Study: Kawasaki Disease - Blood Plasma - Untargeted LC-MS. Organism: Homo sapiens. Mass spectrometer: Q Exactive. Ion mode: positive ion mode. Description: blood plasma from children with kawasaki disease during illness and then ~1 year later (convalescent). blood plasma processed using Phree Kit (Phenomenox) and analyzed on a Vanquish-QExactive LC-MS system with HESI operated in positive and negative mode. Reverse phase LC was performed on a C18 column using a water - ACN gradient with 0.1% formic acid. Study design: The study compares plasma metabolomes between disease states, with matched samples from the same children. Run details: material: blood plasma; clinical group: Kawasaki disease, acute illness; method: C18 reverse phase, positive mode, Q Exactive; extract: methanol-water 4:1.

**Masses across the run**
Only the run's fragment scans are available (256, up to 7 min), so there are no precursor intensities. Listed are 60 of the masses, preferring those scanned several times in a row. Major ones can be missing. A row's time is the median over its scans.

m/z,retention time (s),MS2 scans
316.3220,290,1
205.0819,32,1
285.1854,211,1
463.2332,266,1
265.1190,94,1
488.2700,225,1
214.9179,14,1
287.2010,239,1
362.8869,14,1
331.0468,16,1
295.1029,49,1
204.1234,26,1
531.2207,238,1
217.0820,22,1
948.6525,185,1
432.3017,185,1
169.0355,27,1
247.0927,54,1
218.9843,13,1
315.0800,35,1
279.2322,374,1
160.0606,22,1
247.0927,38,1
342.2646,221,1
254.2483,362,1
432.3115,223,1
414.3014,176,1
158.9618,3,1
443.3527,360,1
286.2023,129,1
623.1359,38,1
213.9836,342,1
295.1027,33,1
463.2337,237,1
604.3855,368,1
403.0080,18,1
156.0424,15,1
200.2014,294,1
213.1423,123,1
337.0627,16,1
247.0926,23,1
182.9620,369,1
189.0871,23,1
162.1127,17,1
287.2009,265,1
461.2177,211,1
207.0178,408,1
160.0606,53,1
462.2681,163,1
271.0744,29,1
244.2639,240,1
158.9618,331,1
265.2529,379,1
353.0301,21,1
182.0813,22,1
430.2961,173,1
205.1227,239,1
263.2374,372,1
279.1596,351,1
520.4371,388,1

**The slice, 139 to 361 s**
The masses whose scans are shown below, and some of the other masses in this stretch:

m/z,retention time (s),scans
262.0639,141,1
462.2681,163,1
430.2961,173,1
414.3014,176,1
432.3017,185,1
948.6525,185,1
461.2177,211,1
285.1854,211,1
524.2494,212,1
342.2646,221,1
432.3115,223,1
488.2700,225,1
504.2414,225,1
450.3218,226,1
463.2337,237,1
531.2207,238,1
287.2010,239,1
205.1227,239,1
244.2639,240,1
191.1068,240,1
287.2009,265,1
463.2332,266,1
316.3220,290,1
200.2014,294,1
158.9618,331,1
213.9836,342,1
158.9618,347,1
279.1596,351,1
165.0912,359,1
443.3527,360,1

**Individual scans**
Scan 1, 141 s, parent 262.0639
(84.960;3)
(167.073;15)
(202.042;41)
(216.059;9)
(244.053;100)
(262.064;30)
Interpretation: [M+H]+ of C14H12ClNO2, probably 3-(4-chlorophenyl)-3-pyridin-2-ylpropanoic acid, O=C(O)CC(c1ccc(Cl)cc1)c1ccccn1.
Possible structures for C14H12ClNO2 [M+H]+ (probability):
3-(4-chlorophenyl)-3-pyridin-2-ylpropanoic acid, O=C(O)CC(c1ccc(Cl)cc1)c1ccccn1 (0.79)
something else (0.21)
Peak assignments:
262.064 precursor
244.053 C14H11ClNO+ loss of H2O
216.059 C13H11ClN+ loss of CH2O2
202.042 C12H9ClN+ from *C(c1ccc(Cl)cc1)c1ccccn1
167.073 C12H9N+•

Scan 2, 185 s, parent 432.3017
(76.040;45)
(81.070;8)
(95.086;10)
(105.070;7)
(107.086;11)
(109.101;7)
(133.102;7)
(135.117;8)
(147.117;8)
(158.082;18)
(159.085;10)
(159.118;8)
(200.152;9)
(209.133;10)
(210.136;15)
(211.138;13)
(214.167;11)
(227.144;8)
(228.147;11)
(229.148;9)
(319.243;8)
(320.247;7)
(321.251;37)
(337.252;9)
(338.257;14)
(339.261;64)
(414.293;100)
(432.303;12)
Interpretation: Small ions: 159.118 C12H15+, 158.082 C7H12NO3+, 147.117 C11H15+, 135.117 C10H15+, 133.102 C10H13+, 109.101 C8H13+, 107.086 C8H11+, 105.070 C8H9+, 95.086 C7H11+, 81.070 C6H9+, 76.040 C2H6NO2+.

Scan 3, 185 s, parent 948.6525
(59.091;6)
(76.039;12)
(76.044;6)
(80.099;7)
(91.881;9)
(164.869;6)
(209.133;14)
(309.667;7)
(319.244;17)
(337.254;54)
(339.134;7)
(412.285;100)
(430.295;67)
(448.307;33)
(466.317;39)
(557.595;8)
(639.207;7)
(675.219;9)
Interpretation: [2M+NH4]+ of C26H43NO6; best candidate, uncertain: glycocholic acid, CC(CCC(=O)NCC(=O)O)C1CCC2C3C(O)CC4CC(O)CCC4(C)C3CC(O)C12C. Another ion of the same compound would help confirm this.
Peak assignments:
466.317 C26H44NO6+
448.307 C26H42NO5+
430.295 C26H40NO4+
412.285 C26H38NO3+
339.134 C19H19N2O4+
337.254 C24H33O+
209.133 C16H17+
76.039 C2H6NO2+

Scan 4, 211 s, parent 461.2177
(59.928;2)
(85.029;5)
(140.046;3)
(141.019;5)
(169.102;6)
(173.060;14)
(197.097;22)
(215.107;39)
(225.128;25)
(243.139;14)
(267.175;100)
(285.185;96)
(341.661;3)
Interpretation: C25H33O8+; most likely C25H32O8 as [M+H]+. No structure assigned.
Peak assignments:
285.185 C19H25O2+
267.175 C19H23O+
243.139 C16H19O2+
225.128 C16H17O+
215.107 C14H15O2+
197.097 C14H13O+
173.060 C11H9O2+
169.102 C13H13+
141.019 C6H5O4+
85.029 C4H5O2+

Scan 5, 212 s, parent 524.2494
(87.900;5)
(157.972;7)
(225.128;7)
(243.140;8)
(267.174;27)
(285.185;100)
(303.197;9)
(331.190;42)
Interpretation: C26H38NO10+; most likely C26H34O10 as [M+NH4]+. No structure assigned.
Peak assignments:
331.190 C20H27O4+
303.197 C19H27O3+
285.185 C19H25O2+
267.174 C19H23O+
243.140 C16H19O2+
225.128 C16H17O+
157.972 C4NO6+

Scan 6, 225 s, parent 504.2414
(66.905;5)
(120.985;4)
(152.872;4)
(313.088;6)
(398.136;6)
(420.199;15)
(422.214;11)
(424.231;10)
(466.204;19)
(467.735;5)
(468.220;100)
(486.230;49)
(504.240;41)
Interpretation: Neutral losses: H2O to 486.230, 2 H2O to 468.220. Ranked ion formulas (unconfirmed): C18H38N3O13+, score 0.43.

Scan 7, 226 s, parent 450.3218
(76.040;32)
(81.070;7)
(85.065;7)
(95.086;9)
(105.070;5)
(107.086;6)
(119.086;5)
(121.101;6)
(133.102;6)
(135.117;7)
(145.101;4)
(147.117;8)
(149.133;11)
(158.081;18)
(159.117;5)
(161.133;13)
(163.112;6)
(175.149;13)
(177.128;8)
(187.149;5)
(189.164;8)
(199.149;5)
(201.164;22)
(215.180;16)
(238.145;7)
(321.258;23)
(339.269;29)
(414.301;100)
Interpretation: Neutral formula C26H43NO5 ([M+H]+); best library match Glycoursodeoxycholic acid, SMILES C(=O)(O)CNC(=O)CCC(C)C1CCC2C3C(O)CC4CC(O)CCC4(C)C3CCC12C. Class: Lipids and lipid-like molecules / Steroids and steroid derivatives.
Peak assignments:
414.301 C26H40NO3+ loss of 2 H2O
339.269 C24H35O+
321.258 C24H33+
238.145 C13H20NO3+
215.180 C16H23+
201.164 C15H21+
199.149 C15H19+
189.164 C14H21+
187.149 C14H19+
177.128 C12H17O+
175.149 C13H19+
163.112 C11H15O+
161.133 C12H17+
159.117 C12H15+
158.081 C7H12NO3+ from *C(C)CCC(=O)NCC(=O)O
149.133 C11H17+
147.117 C11H15+
145.101 C11H13+
135.117 C10H15+
133.102 C10H13+
121.101 C9H13+
119.086 C9H11+
107.086 C8H11+
105.070 C8H9+
95.086 C7H11+
85.065 C5H9O+
81.070 C6H9+
76.040 C2H6NO2+

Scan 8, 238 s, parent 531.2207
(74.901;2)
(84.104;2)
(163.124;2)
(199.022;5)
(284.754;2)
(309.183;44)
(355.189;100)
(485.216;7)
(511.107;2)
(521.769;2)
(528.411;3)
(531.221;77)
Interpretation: C26H36NaO10+; most likely C26H36O10 as [M+Na]+. No structure assigned.
Peak assignments:
531.221 precursor
485.216 C25H34NaO8+ loss of CH2O2
355.189 C20H28NaO4+
309.183 C19H26NaO2+
199.022 C6H8NaO6+

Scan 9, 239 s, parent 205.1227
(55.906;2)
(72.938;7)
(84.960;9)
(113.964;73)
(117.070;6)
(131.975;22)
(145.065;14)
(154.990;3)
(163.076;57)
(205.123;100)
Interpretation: Best ion formula, uncertain: C13H17O2+.

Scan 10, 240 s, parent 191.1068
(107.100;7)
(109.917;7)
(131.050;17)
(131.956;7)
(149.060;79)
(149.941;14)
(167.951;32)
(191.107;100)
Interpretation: Best ion formula, uncertain: C12H15O2+. Another ion of the same compound would help confirm this.
Peak assignments:
191.107 precursor
149.060 C9H9O2+ loss of C3H6
131.050 C9H7O+ loss of C3H8O

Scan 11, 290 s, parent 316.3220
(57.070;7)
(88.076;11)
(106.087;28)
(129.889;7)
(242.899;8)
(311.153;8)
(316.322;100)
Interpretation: Best ion formula, uncertain: C19H42NO2+.
Peak assignments:
316.322 precursor
106.087 C4H12NO2+
88.076 C4H10NO+
57.070 C4H9+

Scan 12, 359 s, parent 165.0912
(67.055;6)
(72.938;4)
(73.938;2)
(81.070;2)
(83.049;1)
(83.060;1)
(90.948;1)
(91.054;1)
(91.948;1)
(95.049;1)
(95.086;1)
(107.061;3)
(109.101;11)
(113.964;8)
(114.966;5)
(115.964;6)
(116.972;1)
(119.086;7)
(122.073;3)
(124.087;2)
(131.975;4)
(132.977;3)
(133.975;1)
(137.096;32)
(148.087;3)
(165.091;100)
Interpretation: C10H13O2+; most likely C10H12O2 as [M+H]+. No structure assigned.
Possible structures for C10H12O2 [M+H]+ (probability):
Duroquinone, CC1=C(C)C(=O)C(C)=C(C)C1=O (0.36)
something else (0.64)
Peak assignments:
165.091 precursor
137.096 C9H13O+ loss of CO
122.073 C8H10O+•
119.086 C9H11+ loss of CH2O2
109.101 C8H13+ loss of C2O2
81.070 C6H9+ loss of C4H4O2
67.055 C5H7+ loss of C5H6O2

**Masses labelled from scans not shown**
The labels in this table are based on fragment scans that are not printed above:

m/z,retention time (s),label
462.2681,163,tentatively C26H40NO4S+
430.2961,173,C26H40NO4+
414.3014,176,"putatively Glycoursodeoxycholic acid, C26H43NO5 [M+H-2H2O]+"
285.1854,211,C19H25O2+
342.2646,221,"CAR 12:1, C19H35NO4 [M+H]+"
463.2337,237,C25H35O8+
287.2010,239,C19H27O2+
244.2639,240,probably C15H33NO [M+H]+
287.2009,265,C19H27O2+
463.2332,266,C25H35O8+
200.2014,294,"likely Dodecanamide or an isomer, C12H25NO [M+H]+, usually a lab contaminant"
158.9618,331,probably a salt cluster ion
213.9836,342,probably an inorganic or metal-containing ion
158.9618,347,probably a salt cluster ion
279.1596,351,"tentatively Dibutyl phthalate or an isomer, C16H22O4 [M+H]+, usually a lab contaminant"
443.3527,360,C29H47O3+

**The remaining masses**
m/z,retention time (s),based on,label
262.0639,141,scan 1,"likely 3-(4-chlorophenyl)-3-pyridin-2-ylpropanoic acid, C14H12ClNO2 [M+H]+"
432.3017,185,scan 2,unknown
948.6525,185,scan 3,"tentatively glycocholic acid, C26H43NO6 [2M+NH4]+"
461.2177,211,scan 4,probably C25H32O8 [M+H]+
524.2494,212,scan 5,probably C26H34O10 [M+NH4]+
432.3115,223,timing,probably [M+H-H2O]+ of the molecule that gives 450.3218 (putatively Glycoursodeoxycholic acid)
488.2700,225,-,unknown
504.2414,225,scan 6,unknown
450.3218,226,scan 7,"putatively Glycoursodeoxycholic acid, C26H43NO5 [M+H]+"
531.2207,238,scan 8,probably C26H36O10 [M+Na]+
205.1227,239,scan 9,tentatively C13H17O2+
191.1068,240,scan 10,tentatively C12H15O2+
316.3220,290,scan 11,tentatively C19H42NO2+
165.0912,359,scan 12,probably C10H12O2 [M+H]+

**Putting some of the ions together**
- At 226 s, 2 masses probably come from one molecule, putatively Glycoursodeoxycholic acid (C26H43NO5): 450.3218 [M+H]+ and 432.3115 [M+H-H2O]+.